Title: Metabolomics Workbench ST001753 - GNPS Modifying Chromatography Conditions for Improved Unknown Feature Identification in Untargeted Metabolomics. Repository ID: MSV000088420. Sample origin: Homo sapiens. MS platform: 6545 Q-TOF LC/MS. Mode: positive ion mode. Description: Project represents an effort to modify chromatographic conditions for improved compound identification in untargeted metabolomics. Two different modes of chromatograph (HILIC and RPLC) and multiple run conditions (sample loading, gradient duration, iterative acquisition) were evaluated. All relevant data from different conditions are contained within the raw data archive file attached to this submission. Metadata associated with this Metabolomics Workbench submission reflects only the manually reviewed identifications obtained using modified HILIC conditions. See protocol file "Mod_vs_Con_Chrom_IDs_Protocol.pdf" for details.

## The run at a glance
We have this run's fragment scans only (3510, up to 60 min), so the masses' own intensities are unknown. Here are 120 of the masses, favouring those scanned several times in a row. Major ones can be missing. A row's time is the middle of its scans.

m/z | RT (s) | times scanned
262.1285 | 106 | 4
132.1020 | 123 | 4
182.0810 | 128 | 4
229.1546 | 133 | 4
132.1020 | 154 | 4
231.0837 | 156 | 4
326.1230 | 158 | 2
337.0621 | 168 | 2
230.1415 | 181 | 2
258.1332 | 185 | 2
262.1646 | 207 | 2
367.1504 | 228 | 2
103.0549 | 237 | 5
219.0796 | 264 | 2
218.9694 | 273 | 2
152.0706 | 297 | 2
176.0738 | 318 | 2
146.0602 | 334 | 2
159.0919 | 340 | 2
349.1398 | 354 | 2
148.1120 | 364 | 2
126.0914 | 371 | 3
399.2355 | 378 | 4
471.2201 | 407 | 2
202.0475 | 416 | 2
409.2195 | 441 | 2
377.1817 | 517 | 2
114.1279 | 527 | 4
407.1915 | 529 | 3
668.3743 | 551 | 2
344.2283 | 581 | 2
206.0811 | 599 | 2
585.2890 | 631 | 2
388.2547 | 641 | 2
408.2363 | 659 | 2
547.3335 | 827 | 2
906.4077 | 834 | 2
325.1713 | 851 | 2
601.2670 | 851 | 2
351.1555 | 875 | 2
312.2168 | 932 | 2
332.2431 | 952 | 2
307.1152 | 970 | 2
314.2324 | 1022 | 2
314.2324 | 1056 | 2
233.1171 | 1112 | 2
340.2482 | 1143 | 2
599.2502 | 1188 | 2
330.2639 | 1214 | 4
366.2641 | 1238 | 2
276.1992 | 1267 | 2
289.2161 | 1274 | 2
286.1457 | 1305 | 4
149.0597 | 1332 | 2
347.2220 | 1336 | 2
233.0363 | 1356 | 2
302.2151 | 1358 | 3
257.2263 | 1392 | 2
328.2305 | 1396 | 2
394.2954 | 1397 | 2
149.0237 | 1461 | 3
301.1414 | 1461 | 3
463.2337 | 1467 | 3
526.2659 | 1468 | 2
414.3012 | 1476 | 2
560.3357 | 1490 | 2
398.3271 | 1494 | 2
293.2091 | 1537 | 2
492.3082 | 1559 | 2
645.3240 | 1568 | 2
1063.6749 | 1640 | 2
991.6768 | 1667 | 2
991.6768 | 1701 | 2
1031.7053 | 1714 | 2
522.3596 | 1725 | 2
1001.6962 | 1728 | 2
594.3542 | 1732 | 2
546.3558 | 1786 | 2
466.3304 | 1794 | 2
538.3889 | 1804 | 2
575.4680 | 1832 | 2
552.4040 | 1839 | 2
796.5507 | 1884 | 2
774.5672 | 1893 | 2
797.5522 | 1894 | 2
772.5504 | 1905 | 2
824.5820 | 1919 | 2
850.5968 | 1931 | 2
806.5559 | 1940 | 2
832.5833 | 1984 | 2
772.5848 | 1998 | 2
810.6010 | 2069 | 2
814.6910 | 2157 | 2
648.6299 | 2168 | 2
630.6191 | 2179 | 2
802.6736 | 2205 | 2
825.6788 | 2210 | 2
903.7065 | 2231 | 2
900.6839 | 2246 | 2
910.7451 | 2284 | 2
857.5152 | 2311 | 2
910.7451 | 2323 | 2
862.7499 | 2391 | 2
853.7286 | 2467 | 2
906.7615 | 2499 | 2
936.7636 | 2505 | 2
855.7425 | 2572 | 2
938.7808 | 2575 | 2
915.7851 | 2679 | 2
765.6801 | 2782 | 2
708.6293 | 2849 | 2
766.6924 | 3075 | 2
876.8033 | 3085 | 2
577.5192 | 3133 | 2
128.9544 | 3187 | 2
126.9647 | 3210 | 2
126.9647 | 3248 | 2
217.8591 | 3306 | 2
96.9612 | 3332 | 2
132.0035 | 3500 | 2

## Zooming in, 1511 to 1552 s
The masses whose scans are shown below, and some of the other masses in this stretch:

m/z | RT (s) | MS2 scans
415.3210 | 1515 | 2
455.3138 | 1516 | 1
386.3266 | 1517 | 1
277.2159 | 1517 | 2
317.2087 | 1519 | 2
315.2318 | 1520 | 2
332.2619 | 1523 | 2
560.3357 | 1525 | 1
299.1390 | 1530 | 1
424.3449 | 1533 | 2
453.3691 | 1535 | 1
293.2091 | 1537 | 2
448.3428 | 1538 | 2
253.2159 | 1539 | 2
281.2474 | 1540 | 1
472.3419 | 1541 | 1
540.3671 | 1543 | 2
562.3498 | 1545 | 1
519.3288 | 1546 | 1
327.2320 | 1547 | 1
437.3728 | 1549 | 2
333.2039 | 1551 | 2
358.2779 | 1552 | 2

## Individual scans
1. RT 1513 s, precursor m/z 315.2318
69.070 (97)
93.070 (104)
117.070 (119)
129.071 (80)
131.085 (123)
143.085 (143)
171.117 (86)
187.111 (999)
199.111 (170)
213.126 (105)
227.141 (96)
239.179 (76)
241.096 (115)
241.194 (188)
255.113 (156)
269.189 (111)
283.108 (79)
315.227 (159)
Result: Best ion formula, uncertain: C21H31O2+. This spectrum alone may not be enough to confirm it.
Structure candidates, most likely first: Alfaxalone, CC(=O)C1CCC2C3CCC4CC(O)CCC4(C)C3C(=O)CC12C as [M+H-H2O]+ (26%) | 21-Hydroxypregnenolone, CC12CCC(O)CC1=CCC1C2CCC2(C)C(C(=O)CO)CCC12 as [M+H-H2O]+ (5%) | CC(=O)C1=CC(O)C2C3CCC4CC(O)CCC4(C)C3CCC12C as [M+H-H2O]+ (4%) | CC(=O)C12OC1CC1C3CCC4CC(O)CCC4(C)C3CCC12C as [M+H-H2O]+ (4%) | 16-Dehydropregnenolone, CC(=O)C1=CCC2C3CC=C4CC(O)CCC4(C)C3CCC12C as [M+H]+ (3%) | not listed (58%)
Peak assignments: 69.070 = C5H9+ | 93.070 = C7H9+ | 117.070 = C9H9+ | 129.071 = C10H9+ | 131.085 = C10H11+ | 143.085 = C11H11+ | 171.117 = C13H15+ | 187.111 = C13H15O+ | 199.111 = C14H15O+ | 239.179 = C18H23+ (C3H8O2 lost) | 241.194 = C18H25+ (C3H6O2 lost) | 269.189 = C19H25O+ (C2H6O lost)

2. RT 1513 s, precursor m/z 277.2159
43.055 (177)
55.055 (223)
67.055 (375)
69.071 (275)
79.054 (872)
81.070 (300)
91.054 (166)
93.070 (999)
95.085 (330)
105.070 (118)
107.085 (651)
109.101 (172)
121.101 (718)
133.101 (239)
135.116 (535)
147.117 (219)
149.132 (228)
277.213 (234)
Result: FA 18:3;O, C18H30O3, [M+H-H2O]+ (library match).
Peak assignments: 55.055 = C4H7+ | 67.055 = C5H7+ | 69.071 = C5H9+ | 79.054 = C6H7+ | 81.070 = C6H9+ | 91.054 = C7H7+ | 93.070 = C7H9+ | 95.085 = C7H11+ | 105.070 = C8H9+ | 107.085 = C8H11+ | 109.101 = C8H13+ | 121.101 = C9H13+ | 133.101 = C10H13+ | 135.116 = C10H15+ | 147.117 = C11H15+ | 149.132 = C11H17+ | 277.213 = C18H29O2+ (precursor)

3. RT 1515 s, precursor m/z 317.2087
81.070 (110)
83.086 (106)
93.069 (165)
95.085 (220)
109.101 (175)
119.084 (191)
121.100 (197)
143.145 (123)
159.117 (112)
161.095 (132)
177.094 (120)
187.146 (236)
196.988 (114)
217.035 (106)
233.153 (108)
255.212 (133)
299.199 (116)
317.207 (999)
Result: Best ion formula, uncertain: C18H30NaO3+.
Peak assignments: 81.070 = C6H9+ | 83.086 = C6H11+ | 93.069 = C7H9+ | 95.085 = C7H11+ | 109.101 = C8H13+ | 119.084 = C9H11+ | 159.117 = C12H15+ | 161.095 = C11H13O+ | 233.153 = C15H21O2+ | 299.199 = C18H28NaO2+ (H2O lost) | 317.207 = C18H30NaO3+ (precursor)

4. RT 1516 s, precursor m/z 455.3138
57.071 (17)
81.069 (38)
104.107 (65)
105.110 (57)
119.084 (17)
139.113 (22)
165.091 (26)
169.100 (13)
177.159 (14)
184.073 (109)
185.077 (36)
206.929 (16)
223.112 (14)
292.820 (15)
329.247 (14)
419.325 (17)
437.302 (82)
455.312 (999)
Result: Losses from the precursor: H2O to 437.302. Fragments with one fitting formula: 169.100 C13H13+, 104.107 C5H14NO+, 81.069 C6H9+, 57.071 C4H9+.

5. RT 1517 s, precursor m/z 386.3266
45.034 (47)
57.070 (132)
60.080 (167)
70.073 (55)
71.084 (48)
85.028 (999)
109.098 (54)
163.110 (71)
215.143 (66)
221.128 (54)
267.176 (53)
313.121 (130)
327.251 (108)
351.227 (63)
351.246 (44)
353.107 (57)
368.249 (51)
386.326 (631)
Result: Fragments are those of a acylcarnitine. Mass fits CAR 15:0, C22H43NO4, as [M+H]+.
Peak assignments: 45.034 = C2H5O+ | 57.070 = C4H9+ | 60.080 = C3H10N+ | 85.028 = C4H5O2+ | 327.251 = C19H35O4+ (C3H9N lost) | 386.326 = C22H44NO4+ (precursor)

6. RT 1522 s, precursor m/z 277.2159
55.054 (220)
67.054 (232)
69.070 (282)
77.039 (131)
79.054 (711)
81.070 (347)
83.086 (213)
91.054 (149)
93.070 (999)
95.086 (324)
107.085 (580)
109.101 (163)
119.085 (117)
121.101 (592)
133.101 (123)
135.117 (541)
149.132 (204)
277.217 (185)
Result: Composition C18H29O2+; not identified further.
Peak assignments: 55.054 = C4H7+ | 67.054 = C5H7+ | 69.070 = C5H9+ | 77.039 = C6H5+ | 79.054 = C6H7+ | 81.070 = C6H9+ | 83.086 = C6H11+ | 91.054 = C7H7+ | 93.070 = C7H9+ | 95.086 = C7H11+ | 107.085 = C8H11+ | 109.101 = C8H13+ | 119.085 = C9H11+ | 121.101 = C9H13+ | 133.101 = C10H13+ | 135.117 = C10H15+ | 149.132 = C11H17+ | 277.217 = C18H29O2+ (precursor)

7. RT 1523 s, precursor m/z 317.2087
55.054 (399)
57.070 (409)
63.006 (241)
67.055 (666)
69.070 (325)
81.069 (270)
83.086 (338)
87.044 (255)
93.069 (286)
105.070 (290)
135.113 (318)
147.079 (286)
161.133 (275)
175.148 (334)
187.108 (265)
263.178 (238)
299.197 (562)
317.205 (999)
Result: Losses from the precursor: H2O to 299.197, 3 H2O to 263.178. Fragments with one fitting formula: 161.133 C12H17+, 105.070 C8H9+, 93.069 C7H9+, 87.044 C4H7O2+, 83.086 C6H11+, 81.069 C6H9+, 69.070 C5H9+, 67.055 C5H7+, 57.070 C4H9+, 55.054 C4H7+. Tentative formulas, best first: C18H30NaO3+, score 0.41; C15H29N2O5+, score 0.19.

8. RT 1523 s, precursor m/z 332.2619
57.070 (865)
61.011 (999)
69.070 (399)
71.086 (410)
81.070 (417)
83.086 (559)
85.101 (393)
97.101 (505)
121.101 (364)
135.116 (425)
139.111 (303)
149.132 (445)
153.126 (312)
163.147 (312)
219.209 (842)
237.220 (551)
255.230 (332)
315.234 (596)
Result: Losses from the precursor: NH3 to 315.234. Tentative formulas, best first: C18H38NO2S+, score 0.57. If right, neutral C18H37NO2S, [M+H]+. If C18H38NO2S+: assigned product ions: 315.234 C18H35O2S+, 255.230 C16H31O2+, 237.220 C16H29O+, 219.209 C16H27+, 163.147 C12H19+, 153.126 C10H17O+, 149.132 C11H17+, 139.111 C9H15O+, 135.116 C10H15+, 121.101 C9H13+, 97.101 C7H13+, 85.101 C6H13+, 83.086 C6H11+, 81.070 C6H9+, 71.086 C5H11+, 69.070 C5H9+, 61.011 C2H5S+, 57.070 C4H9+.

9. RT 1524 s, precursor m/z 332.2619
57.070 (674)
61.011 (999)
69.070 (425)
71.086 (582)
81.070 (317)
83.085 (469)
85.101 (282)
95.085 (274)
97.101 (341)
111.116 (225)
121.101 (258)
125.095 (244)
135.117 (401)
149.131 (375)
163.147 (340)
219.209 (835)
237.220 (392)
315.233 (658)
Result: Losses from the precursor: NH3 to 315.233. Tentative formulas, best first: C18H38NO2S+, score 0.56. If right, neutral C18H37NO2S, [M+H]+. If C18H38NO2S+: assigned ions: 315.233 C18H35O2S+, 237.220 C16H29O+, 219.209 C16H27+, 163.147 C12H19+, 149.131 C11H17+, 135.117 C10H15+, 125.095 C8H13O+, 121.101 C9H13+, 111.116 C8H15+, 97.101 C7H13+, 95.085 C7H11+, 85.101 C6H13+, 83.085 C6H11+, 81.070 C6H9+, 71.086 C5H11+, 69.070 C5H9+, 61.011 C2H5S+, 57.070 C4H9+.

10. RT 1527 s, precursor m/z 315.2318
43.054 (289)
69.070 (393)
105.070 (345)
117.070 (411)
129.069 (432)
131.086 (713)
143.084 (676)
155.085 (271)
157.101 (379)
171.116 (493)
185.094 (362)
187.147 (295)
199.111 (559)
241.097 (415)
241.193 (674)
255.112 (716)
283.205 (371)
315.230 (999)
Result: Composition C21H31O2+; not identified further.
Peak assignments: 43.054 = C3H7+ | 69.070 = C5H9+ | 105.070 = C8H9+ | 117.070 = C9H9+ | 129.069 = C10H9+ | 131.086 = C10H11+ | 155.085 = C12H11+ | 157.101 = C12H13+ | 171.116 = C13H15+ | 187.147 = C14H19+ | 199.111 = C14H15O+ | 283.205 = C20H27O+ (CH4O lost) | 315.230 = C21H31O2+ (precursor)

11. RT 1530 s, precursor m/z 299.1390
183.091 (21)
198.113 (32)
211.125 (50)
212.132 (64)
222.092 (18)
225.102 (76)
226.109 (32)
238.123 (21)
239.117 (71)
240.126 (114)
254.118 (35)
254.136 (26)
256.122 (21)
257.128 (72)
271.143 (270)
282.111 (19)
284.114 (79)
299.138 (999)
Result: Formula only (level 4): ion C17H19N2O3+; adduct uncertain.
Peak assignments: 183.091 = C12H11N2+ | 212.132 = C14H16N2+• | 222.092 = C15H12NO+ (C2H7NO2 lost) | 225.102 = C14H13N2O+ (C3H6O2 lost) | 226.109 = C14H14N2O+• | 238.123 = C16H16NO+ (CH3NO2 lost) | 239.117 = C15H15N2O+ (C2H4O2 lost) | 240.126 = C15H16N2O+• | 254.118 = C16H16NO2+ (CH3NO lost) | 257.128 = C15H17N2O2+ (C2H2O lost) | 271.143 = C16H19N2O2+ (CO lost) | 282.111 = C17H16NO3+ (NH3 lost) | 284.114 = C16H16N2O3+• | 299.138 = C17H19N2O3+ (precursor)

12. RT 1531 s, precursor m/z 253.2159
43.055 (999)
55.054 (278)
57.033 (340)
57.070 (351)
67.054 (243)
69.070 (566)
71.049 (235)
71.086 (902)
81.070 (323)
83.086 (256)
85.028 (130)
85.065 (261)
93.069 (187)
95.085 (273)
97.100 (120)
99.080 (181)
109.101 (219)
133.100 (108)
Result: Composition C16H29O2+; not identified further.
Peak assignments: 43.055 = C3H7+ | 55.054 = C4H7+ | 57.033 = C3H5O+ | 57.070 = C4H9+ | 67.054 = C5H7+ | 69.070 = C5H9+ | 71.049 = C4H7O+ | 71.086 = C5H11+ | 81.070 = C6H9+ | 83.086 = C6H11+ | 85.028 = C4H5O2+ | 85.065 = C5H9O+ | 93.069 = C7H9+ | 95.085 = C7H11+ | 99.080 = C6H11O+ | 109.101 = C8H13+ | 133.100 = C10H13+

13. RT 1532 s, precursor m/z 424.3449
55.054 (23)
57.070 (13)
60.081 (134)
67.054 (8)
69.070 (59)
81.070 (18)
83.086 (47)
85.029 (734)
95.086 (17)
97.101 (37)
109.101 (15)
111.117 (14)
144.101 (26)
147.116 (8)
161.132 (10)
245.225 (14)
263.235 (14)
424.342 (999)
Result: Composition C25H46NO4+; not identified further.
Peak assignments: 60.081 = C3H10N+ | 69.070 = C5H9+ | 83.086 = C6H11+ | 85.029 = C4H5O2+ | 97.101 = C7H13+ | 424.342 = C25H46NO4+ (precursor)

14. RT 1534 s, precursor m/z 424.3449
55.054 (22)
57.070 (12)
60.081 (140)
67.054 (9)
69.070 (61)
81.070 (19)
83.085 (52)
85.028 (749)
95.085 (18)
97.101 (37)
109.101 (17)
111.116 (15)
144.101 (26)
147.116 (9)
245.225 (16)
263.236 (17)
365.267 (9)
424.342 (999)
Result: Composition C25H46NO4+; not identified further.
Peak assignments: 60.081 = C3H10N+ | 69.070 = C5H9+ | 83.085 = C6H11+ | 85.028 = C4H5O2+ | 97.101 = C7H13+ | 424.342 = C25H46NO4+ (precursor)

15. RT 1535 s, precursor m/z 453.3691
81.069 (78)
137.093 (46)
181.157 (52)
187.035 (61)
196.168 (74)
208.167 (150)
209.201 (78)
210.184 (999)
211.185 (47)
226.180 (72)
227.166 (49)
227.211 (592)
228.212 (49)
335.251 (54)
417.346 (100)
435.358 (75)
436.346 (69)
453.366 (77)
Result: Best ion formula, uncertain: C26H49N2O4+.
Peak assignments: 81.069 = C6H9+ | 181.157 = C12H21O+ | 209.201 = C13H25N2+ | 210.184 = C13H24NO+ | 226.180 = C13H24NO2+ | 227.211 = C13H27N2O+ | 417.346 = C26H45N2O2+ (2 H2O lost) | 435.358 = C26H47N2O3+ (H2O lost) | 453.366 = C26H49N2O4+ (precursor)

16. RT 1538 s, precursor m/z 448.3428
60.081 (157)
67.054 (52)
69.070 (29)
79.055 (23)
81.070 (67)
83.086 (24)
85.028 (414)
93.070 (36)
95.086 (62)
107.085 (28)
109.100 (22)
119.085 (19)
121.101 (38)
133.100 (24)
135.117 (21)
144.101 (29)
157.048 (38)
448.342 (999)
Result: Lipid CAR 20:4 (C27H45NO4, [M+H]+), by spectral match. The chain is known only by its carbons and double bonds.
Peak assignments: 60.081 = C3H10N+ | 67.054 = C5H7+ | 69.070 = C5H9+ | 79.055 = C6H7+ | 81.070 = C6H9+ | 83.086 = C6H11+ | 85.028 = C4H5O2+ | 93.070 = C7H9+ | 95.086 = C7H11+ | 107.085 = C8H11+ | 109.100 = C8H13+ | 119.085 = C9H11+ | 121.101 = C9H13+ | 133.100 = C10H13+ | 135.117 = C10H15+ | 144.101 = C7H14NO2+ | 157.048 = C7H9O4+ | 448.342 = C27H46NO4+ (precursor)

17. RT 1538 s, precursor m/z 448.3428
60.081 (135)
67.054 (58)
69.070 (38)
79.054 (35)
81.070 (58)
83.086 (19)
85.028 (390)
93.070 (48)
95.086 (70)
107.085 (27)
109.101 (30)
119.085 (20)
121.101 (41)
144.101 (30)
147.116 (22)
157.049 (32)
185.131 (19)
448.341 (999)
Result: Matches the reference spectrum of CAR 20:4: C27H45NO4, ion [M+H]+. The chain is known only by its carbons and double bonds.
Peak assignments: 60.081 = C3H10N+ | 67.054 = C5H7+ | 69.070 = C5H9+ | 79.054 = C6H7+ | 81.070 = C6H9+ | 83.086 = C6H11+ | 85.028 = C4H5O2+ | 93.070 = C7H9+ | 95.086 = C7H11+ | 107.085 = C8H11+ | 109.101 = C8H13+ | 119.085 = C9H11+ | 121.101 = C9H13+ | 144.101 = C7H14NO2+ | 147.116 = C11H15+ | 157.049 = C7H9O4+ | 185.131 = C14H17+ | 448.341 = C27H46NO4+ (precursor)

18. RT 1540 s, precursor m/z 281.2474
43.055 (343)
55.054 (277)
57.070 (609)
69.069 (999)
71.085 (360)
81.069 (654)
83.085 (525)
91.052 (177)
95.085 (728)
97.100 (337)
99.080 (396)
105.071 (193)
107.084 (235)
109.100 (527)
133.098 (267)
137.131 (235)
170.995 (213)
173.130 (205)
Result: Composition C18H33O2+; not identified further.
Peak assignments: 43.055 = C3H7+ | 55.054 = C4H7+ | 57.070 = C4H9+ | 69.069 = C5H9+ | 71.085 = C5H11+ | 81.069 = C6H9+ | 83.085 = C6H11+ | 95.085 = C7H11+ | 99.080 = C6H11O+ | 109.100 = C8H13+

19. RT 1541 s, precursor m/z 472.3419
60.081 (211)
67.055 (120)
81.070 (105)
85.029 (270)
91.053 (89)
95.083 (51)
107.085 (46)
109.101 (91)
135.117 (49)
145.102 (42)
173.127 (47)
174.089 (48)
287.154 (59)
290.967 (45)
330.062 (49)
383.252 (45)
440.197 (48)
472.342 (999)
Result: Best ion formula, uncertain: C29H46NO4+.
Peak assignments: 60.081 = C3H10N+ | 81.070 = C6H9+ | 85.029 = C4H5O2+ | 91.053 = C7H7+ | 107.085 = C8H11+ | 109.101 = C8H13+ | 135.117 = C10H15+ | 145.102 = C11H13+ | 472.342 = C29H46NO4+ (precursor)

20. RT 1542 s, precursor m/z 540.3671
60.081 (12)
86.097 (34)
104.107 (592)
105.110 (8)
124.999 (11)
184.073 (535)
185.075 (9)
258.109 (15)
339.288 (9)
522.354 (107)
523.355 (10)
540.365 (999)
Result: Ion C26H55NO8P+, likely [M+H]+ of C26H54NO8P; structure open.
Peak assignments: 86.097 = C5H12N+ | 104.107 = C5H14NO+ | 184.073 = C5H15NO4P+ | 522.354 = C26H53NO7P+ (H2O lost) | 540.365 = C26H55NO8P+ (precursor)

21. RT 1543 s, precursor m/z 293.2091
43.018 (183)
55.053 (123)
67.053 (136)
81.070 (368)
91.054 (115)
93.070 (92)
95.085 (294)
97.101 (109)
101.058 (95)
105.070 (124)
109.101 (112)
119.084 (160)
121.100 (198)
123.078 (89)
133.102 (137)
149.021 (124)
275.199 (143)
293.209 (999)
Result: Losses from the precursor: H2O to 275.199. Fragments with one fitting formula: 121.100 C9H13+, 109.101 C8H13+, 97.101 C7H13+, 95.085 C7H11+, 93.070 C7H9+, 91.054 C7H7+, 81.070 C6H9+, 55.053 C4H7+, 43.018 C2H3O+.

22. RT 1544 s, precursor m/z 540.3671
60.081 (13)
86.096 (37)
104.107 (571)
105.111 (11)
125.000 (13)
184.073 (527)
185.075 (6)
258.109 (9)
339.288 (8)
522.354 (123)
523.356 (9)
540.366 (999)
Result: Ion C26H55NO8P+, likely [M+H]+ of C26H54NO8P; structure open.
Peak assignments: 86.096 = C5H12N+ | 104.107 = C5H14NO+ | 184.073 = C5H15NO4P+ | 522.354 = C26H53NO7P+ (H2O lost) | 540.366 = C26H55NO8P+ (precursor)

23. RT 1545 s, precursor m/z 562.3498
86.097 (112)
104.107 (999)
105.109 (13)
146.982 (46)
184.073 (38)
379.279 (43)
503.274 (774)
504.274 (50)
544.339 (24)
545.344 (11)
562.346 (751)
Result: Elutes with scan 20, and the two masses fit one molecule, C26H54NO8P, as [M+H]+ there and [M+Na]+ here. A weak lead: LPC 18:0;O, C26H54NO8P, [M+Na]+.
Peak assignments: 86.097 = C5H12N+ | 104.107 = C5H14NO+ | 146.982 = C2H5NaO4P+ | 379.279 = C21H40NaO4+ | 503.274 = C23H45NaO8P+ (C3H9N lost) | 562.346 = C26H54NNaO8P+ (precursor)

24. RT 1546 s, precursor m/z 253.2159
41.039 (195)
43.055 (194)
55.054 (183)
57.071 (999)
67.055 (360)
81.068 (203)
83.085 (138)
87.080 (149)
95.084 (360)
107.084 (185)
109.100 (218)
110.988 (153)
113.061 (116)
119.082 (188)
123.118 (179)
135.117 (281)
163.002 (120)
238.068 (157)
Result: Ion C16H29O2+, likely [M+H]+ of C16H28O2; structure open.
Peak assignments: 41.039 = C3H5+ | 43.055 = C3H7+ | 55.054 = C4H7+ | 57.071 = C4H9+ | 67.055 = C5H7+ | 83.085 = C6H11+ | 87.080 = C5H11O+ | 95.084 = C7H11+ | 109.100 = C8H13+ | 135.117 = C10H15+

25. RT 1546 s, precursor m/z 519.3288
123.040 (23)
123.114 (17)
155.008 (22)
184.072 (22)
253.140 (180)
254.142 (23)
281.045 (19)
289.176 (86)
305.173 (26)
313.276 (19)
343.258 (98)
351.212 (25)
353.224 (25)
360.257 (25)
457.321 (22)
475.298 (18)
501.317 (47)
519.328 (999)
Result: Losses from the precursor: H2O to 501.317.

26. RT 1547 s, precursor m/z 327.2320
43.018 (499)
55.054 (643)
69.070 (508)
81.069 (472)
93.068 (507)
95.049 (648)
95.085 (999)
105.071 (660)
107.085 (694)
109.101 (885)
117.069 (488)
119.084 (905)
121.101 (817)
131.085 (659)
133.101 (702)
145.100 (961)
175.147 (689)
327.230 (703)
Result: Composition C22H31O2+; not identified further.
Structure candidates, most likely first: Medrysone, CC(=O)C1CCC2C3CC(C)C4=CC(=O)CCC4(C)C3C(O)CC12C as [M+H-H2O]+ (20%) | CC(C=CC=C(C)C=CC1C(C)=CC(O)CC1(C)C)=CC=CC=O as [M+H]+ (10%) | CC(C=CC=C(C)C=CC12OC1(C)CCCC2(C)C)=CC=CC=O as [M+H]+ (8%) | CC(C=CC1=C(C)C2CCC2CC1(C)C)=CC=CC(C)=CC(=O)O as [M+H]+ (6%) | CCC1CCC2(CC2)C(C=CC(C)=CC=CC(C)=CC(=O)O)=C1C as [M+H]+ (3%) | not listed (53%)
Peak assignments: 43.018 = C2H3O+ | 55.054 = C4H7+ | 69.070 = C5H9+ | 81.069 = C6H9+ | 95.049 = C6H7O+ | 95.085 = C7H11+ | 107.085 = C8H11+ | 109.101 = C8H13+ | 117.069 = C9H9+ | 121.101 = C9H13+ | 131.085 = C10H11+ | 133.101 = C10H13+ | 145.100 = C11H13+ | 175.147 = C13H19+ | 327.230 = C22H31O2+ (precursor)

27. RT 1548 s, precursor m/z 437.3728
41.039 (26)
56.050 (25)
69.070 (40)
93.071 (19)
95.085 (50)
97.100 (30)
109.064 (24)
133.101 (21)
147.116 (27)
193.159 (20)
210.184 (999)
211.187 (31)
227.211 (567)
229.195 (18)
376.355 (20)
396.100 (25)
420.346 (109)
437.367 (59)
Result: Composition C26H49N2O3+; not identified further.
Peak assignments: 95.085 = C7H11+ | 210.184 = C13H24NO+ | 227.211 = C13H27N2O+ | 420.346 = C26H46NO3+ (NH3 lost)

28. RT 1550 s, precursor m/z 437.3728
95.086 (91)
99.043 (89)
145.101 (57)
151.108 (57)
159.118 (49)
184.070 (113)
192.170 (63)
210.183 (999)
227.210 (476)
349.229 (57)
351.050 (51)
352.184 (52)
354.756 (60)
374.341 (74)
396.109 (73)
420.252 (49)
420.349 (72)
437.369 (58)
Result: Composition C26H49N2O3+; not identified further. A better scan would help confirm this.

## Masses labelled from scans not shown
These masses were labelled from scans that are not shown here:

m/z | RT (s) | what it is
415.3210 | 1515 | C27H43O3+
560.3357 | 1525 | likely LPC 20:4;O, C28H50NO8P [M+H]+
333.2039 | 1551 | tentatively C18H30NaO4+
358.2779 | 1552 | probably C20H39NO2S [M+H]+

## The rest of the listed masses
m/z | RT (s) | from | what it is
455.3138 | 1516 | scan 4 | unknown
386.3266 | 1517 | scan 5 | CAR 15:0, C22H43NO4 [M+H]+
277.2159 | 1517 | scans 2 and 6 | putatively FA 18:3;O, C18H30O3 [M+H-H2O]+
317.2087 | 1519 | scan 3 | tentatively C18H30NaO3+
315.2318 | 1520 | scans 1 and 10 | tentatively C21H31O2+
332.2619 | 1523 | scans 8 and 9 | unknown
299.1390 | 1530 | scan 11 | C17H19N2O3+
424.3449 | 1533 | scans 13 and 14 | C25H46NO4+
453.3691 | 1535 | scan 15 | tentatively C26H49N2O4+
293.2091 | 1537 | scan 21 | unknown
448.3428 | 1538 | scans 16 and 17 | putatively CAR 20:4, C27H45NO4 [M+H]+
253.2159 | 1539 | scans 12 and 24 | probably C16H28O2 [M+H]+
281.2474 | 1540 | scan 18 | C18H33O2+
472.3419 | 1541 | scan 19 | tentatively C29H46NO4+
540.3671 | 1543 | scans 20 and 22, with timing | probably [M+H]+ of the molecule that gives 562.3498 (tentatively LPC 18:0;O)
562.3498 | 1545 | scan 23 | tentatively LPC 18:0;O, C26H54NO8P [M+Na]+
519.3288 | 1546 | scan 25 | unknown
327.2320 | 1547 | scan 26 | C22H31O2+
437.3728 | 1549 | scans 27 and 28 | C26H49N2O3+

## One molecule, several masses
- At 1545 s, 2 masses probably come from one molecule, tentatively LPC 18:0;O (C26H54NO8P): 562.3498 [M+Na]+ and 540.3671 [M+H]+.